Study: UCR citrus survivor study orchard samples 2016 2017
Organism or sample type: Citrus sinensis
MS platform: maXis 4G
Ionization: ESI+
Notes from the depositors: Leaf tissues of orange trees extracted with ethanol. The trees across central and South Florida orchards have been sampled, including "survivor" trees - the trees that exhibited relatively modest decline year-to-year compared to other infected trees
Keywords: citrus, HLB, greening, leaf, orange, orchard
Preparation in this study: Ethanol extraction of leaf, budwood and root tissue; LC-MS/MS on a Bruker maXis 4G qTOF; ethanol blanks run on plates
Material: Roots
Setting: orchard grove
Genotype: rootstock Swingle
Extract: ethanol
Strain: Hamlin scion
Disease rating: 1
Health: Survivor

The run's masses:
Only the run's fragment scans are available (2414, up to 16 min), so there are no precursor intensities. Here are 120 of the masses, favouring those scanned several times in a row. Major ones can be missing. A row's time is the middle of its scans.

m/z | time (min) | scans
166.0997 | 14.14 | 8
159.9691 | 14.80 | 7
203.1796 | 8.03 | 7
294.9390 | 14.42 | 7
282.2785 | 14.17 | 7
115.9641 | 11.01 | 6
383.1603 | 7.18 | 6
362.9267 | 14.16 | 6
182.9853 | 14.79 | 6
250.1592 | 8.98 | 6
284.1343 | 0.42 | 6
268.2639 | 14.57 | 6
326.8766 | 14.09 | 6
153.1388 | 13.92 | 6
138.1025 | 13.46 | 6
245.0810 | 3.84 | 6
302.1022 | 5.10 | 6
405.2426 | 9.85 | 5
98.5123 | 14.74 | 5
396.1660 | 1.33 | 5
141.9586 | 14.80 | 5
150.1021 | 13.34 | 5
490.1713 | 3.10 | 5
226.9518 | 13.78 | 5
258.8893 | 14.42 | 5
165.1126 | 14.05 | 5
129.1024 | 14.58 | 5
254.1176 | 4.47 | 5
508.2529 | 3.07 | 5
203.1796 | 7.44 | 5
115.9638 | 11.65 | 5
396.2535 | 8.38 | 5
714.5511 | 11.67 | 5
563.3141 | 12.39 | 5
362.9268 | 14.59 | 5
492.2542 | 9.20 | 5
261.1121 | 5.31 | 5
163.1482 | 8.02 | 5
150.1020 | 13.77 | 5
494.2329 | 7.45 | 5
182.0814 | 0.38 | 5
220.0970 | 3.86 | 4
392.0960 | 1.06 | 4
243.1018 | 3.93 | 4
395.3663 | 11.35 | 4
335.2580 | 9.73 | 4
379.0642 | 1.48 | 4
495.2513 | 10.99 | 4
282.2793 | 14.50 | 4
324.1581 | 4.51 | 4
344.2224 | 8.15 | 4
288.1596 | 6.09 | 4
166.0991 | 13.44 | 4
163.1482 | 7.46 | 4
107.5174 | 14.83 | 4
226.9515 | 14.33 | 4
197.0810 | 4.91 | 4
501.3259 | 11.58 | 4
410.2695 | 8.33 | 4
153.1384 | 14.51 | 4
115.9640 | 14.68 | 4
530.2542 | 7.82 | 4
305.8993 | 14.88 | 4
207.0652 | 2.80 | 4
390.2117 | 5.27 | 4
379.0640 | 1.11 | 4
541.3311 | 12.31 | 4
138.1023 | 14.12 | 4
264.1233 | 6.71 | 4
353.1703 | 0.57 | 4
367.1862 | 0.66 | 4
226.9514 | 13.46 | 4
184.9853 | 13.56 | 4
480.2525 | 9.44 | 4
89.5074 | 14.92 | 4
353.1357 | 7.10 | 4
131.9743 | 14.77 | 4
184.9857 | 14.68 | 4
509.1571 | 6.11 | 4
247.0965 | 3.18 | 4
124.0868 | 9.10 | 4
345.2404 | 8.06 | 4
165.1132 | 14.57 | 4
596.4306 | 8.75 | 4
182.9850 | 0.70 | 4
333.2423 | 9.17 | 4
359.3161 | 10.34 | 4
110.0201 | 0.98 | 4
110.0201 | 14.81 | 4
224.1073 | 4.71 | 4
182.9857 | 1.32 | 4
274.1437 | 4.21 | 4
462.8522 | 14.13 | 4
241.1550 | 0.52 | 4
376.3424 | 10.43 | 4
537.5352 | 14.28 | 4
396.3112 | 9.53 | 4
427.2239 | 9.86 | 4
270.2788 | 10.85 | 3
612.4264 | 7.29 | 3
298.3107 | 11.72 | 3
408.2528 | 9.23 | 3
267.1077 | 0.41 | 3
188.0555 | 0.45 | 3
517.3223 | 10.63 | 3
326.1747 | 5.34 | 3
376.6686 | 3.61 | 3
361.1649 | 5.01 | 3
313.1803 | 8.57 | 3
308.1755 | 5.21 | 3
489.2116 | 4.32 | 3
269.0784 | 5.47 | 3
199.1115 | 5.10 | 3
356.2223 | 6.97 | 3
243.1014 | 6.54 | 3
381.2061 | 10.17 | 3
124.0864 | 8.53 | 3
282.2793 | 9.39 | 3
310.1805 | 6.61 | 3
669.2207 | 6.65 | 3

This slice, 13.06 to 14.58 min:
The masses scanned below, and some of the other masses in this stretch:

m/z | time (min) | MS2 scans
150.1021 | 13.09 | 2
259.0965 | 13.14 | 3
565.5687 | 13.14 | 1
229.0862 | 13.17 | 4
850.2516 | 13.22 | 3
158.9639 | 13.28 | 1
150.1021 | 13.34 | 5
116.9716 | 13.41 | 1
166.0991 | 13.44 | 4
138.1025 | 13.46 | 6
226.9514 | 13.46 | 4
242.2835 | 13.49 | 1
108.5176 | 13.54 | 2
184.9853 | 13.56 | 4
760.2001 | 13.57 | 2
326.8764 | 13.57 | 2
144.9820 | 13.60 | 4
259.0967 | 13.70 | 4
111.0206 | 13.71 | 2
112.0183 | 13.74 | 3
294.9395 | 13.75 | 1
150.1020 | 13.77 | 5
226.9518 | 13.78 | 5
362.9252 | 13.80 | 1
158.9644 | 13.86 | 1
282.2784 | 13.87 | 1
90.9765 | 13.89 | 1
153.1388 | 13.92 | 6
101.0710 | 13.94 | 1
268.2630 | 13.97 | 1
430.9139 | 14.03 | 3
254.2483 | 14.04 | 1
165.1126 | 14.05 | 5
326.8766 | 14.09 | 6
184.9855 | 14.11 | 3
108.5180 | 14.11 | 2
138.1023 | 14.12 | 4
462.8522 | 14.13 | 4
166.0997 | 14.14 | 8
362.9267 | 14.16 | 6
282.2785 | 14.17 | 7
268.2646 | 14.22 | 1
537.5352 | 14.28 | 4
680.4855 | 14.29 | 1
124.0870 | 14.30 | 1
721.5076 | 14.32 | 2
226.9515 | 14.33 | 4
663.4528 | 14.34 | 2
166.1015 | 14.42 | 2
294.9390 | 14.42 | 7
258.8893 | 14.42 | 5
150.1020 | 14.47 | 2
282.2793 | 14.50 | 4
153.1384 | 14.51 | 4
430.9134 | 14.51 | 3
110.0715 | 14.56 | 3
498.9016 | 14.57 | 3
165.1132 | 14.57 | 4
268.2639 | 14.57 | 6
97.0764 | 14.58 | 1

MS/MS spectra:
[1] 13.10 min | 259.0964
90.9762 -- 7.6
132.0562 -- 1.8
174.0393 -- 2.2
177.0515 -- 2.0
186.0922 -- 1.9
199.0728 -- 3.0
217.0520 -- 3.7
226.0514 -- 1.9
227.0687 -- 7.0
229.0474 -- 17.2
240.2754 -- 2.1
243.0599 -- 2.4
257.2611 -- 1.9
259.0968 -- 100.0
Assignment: The ion is C15H15O4+.

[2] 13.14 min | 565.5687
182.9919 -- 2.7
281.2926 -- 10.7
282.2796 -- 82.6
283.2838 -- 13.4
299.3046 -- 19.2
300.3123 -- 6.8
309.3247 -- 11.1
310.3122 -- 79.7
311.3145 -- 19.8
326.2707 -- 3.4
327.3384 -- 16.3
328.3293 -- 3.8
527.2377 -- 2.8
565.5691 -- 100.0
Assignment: Best ion formula, uncertain: C36H73N2O2+. A better scan would help confirm this.

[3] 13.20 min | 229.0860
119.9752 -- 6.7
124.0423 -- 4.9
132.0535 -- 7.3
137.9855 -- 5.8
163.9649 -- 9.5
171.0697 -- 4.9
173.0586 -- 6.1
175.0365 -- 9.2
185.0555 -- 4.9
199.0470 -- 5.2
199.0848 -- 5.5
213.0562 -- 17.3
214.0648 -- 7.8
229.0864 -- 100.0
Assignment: Best ion formula, uncertain: C14H13O3+.

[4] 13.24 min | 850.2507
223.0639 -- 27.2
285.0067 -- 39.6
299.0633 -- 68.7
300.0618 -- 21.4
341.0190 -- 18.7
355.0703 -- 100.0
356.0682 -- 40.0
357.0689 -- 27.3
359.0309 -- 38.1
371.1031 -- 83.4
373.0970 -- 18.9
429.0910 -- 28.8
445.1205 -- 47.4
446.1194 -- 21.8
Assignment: Reads as siloxane background ion. Confidence 0.95.

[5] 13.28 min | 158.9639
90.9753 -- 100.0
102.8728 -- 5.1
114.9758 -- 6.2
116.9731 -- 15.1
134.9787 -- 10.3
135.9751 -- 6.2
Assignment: Reads as salt cluster ion. A better scan would help confirm this. Confidence 0.95.

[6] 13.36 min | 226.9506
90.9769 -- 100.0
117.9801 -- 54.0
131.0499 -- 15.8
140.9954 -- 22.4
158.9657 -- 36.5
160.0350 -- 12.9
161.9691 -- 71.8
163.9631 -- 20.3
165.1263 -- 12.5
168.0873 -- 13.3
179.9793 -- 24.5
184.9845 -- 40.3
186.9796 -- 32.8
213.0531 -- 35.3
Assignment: Reads as salt cluster ion. A better scan would help confirm this. Confidence 0.68.

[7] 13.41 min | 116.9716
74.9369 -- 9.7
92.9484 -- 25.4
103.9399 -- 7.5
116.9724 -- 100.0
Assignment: Reads as inorganic or metal-containing ion. A better scan would help confirm this. Confidence 0.75.

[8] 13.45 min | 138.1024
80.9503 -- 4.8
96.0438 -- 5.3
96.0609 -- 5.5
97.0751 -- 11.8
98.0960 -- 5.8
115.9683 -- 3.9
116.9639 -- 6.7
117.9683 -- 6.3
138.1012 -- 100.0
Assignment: Best ion formula, uncertain: C7H12N3+. A better scan would help confirm this.

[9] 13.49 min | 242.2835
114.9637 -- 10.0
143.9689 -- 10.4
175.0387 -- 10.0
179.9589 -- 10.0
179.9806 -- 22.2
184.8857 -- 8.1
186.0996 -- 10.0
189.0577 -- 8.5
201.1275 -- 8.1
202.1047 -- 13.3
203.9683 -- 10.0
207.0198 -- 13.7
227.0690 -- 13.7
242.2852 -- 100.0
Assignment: The ion is C16H36N+. A better scan would help confirm this.

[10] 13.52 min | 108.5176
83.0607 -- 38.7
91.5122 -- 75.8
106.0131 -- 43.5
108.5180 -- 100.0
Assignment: Reads as inorganic or metal-containing ion. A better scan would help confirm this. Confidence 0.78.

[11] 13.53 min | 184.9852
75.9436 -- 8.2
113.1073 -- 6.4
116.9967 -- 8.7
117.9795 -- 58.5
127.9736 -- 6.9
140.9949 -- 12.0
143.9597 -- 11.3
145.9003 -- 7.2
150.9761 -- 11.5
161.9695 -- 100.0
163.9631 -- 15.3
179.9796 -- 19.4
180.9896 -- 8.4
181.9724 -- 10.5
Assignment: Reads as inorganic or metal-containing ion. Confidence 0.80.

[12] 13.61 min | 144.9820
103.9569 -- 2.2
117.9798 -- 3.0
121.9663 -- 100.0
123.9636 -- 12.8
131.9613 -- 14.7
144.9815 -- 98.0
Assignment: Reads as inorganic or metal-containing ion. Confidence 0.80.

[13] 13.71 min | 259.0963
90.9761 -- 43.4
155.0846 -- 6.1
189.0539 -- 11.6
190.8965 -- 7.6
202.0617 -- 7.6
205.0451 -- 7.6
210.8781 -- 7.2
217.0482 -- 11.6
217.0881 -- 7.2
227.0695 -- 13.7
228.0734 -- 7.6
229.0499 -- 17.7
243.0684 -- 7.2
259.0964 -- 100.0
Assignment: Best ion formula, uncertain: C15H15O4+.

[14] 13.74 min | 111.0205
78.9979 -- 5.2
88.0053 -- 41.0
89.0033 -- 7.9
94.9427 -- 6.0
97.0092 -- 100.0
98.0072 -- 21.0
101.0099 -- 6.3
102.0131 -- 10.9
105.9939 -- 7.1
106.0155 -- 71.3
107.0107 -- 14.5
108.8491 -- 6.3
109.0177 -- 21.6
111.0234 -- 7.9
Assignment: Best ion formula, uncertain: C2H8O3P+. A better scan would help confirm this. Some main peaks are unassigned, so the spectrum may be mixed.

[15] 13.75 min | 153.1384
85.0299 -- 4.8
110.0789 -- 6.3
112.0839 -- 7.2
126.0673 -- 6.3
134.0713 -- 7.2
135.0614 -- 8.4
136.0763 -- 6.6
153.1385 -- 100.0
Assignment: Best ion formula, uncertain: C9H17N2+. A better scan would help confirm this.

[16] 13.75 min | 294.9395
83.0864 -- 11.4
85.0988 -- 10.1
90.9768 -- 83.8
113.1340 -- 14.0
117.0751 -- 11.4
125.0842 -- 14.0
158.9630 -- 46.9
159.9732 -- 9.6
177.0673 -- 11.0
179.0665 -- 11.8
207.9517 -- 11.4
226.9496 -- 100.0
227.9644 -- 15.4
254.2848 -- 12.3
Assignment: Reads as salt cluster ion. Confidence 0.80.

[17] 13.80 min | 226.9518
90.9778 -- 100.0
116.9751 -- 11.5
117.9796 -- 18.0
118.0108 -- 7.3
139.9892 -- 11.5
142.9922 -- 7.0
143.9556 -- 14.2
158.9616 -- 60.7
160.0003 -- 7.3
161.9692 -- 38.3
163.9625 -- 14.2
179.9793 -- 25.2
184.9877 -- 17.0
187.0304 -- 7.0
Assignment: Reads as salt cluster ion. Confidence 0.65.

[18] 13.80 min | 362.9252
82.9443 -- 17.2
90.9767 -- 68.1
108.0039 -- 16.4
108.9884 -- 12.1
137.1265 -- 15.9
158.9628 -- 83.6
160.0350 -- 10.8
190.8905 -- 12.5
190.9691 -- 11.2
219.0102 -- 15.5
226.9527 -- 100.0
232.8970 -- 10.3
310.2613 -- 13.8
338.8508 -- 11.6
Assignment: Reads as salt cluster ion. A better scan would help confirm this. Confidence 0.77.

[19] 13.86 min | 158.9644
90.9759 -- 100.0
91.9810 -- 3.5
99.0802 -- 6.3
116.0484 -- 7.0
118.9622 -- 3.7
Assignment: Reads as salt cluster ion. Confidence 0.65.

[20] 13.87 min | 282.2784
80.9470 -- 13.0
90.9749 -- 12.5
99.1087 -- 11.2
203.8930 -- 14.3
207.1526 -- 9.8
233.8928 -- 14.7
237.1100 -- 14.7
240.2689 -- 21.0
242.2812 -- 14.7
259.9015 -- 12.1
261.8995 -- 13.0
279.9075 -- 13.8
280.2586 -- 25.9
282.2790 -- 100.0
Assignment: Best ion formula, uncertain: C18H36NO+. A better scan would help confirm this.

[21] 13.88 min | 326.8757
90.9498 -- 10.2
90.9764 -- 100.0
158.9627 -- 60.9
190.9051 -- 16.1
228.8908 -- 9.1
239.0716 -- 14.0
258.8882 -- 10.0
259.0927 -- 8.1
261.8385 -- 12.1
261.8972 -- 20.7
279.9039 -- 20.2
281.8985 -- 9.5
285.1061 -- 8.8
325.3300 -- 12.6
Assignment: Likely salt cluster ion: C2H6O6Cl2Na4K+. A better scan would help confirm this. Confidence 0.93.

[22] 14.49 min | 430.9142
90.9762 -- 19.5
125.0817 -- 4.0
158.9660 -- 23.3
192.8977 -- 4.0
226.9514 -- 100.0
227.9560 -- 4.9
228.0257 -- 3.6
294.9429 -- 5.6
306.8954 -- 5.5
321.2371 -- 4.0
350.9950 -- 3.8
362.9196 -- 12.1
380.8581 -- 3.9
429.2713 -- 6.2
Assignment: Reads as salt cluster ion. Confidence 0.80.

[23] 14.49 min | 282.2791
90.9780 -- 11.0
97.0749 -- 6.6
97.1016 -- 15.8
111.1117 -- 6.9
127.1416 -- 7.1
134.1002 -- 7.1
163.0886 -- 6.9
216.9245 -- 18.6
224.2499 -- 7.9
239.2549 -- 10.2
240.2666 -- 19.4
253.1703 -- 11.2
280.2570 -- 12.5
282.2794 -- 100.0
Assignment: Best ion formula, uncertain: C18H36NO+.

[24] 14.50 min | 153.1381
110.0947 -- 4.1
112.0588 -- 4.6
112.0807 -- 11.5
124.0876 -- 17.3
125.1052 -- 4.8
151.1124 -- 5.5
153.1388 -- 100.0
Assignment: Best ion formula, uncertain: C9H17N2+. A better scan would help confirm this.

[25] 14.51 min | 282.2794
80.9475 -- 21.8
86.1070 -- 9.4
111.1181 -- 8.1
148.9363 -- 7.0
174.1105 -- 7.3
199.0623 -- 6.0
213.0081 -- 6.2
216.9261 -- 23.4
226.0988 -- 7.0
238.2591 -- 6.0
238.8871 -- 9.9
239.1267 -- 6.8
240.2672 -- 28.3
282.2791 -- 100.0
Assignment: Best ion formula, uncertain: C18H36NO+.

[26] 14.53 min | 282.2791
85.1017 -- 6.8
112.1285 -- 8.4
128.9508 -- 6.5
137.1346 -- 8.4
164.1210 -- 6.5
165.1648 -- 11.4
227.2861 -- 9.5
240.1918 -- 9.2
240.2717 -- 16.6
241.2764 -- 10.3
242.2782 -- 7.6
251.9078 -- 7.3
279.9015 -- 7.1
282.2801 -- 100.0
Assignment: Best ion formula, uncertain: C18H36NO+.

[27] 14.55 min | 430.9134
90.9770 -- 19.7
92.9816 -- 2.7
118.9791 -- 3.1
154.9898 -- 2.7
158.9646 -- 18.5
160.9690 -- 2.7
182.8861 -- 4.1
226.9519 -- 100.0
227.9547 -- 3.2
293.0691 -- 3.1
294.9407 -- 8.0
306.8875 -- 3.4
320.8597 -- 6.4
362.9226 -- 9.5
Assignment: Reads as salt cluster ion. Confidence 0.80.

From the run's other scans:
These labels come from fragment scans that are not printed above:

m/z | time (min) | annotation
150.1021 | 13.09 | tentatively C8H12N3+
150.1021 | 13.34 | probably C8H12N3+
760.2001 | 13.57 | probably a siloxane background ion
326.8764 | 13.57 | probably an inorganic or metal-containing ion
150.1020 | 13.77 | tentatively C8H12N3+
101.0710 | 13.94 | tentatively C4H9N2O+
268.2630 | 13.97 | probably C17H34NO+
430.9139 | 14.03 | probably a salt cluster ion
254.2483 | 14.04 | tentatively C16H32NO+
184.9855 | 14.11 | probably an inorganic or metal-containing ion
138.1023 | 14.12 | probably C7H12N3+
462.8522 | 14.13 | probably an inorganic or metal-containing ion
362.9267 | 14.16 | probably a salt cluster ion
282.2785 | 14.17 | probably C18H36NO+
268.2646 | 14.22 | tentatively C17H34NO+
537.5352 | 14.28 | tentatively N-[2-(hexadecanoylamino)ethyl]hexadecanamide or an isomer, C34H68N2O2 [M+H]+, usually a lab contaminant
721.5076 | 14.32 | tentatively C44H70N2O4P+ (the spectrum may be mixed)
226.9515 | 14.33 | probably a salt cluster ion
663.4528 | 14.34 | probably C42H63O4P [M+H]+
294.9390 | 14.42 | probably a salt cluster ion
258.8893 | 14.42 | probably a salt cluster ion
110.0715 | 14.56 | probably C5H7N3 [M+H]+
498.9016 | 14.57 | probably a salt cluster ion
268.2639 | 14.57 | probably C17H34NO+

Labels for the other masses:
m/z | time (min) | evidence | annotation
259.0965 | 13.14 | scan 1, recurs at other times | probably C15H15O4+ (perhaps background, or a peak's tail)
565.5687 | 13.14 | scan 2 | tentatively C36H73N2O2+
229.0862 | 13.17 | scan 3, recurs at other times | tentatively C14H13O3+ (perhaps background, or a peak's tail)
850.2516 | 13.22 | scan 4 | probably a siloxane background ion
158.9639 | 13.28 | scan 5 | probably a salt cluster ion
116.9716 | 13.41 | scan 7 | probably an inorganic or metal-containing ion
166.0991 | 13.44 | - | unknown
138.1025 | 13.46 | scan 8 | tentatively C7H12N3+
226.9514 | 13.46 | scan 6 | probably a salt cluster ion
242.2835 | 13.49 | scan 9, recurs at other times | probably C16H36N+ (perhaps background, or a peak's tail)
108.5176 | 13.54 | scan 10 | probably an inorganic or metal-containing ion
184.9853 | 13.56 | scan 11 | probably an inorganic or metal-containing ion
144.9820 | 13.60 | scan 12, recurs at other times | probably an inorganic or metal-containing ion (perhaps background, or a peak's tail)
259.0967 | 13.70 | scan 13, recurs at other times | tentatively C15H15O4+ (perhaps background, or a peak's tail)
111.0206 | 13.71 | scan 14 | tentatively C2H8O3P+ (the spectrum may be mixed)
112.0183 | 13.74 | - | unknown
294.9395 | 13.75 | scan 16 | probably a salt cluster ion
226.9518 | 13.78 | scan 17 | probably a salt cluster ion
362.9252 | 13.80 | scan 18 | probably a salt cluster ion
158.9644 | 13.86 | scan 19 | probably a salt cluster ion
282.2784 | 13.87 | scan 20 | tentatively C18H36NO+
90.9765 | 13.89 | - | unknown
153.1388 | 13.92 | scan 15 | tentatively C9H17N2+
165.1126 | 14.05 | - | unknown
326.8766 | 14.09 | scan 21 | probably a salt cluster ion
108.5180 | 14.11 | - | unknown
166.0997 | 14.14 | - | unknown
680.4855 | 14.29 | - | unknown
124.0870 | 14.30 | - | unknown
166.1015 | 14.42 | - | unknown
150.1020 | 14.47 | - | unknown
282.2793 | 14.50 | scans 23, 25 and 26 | tentatively C18H36NO+
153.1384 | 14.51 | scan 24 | tentatively C9H17N2+
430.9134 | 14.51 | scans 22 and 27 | probably a salt cluster ion
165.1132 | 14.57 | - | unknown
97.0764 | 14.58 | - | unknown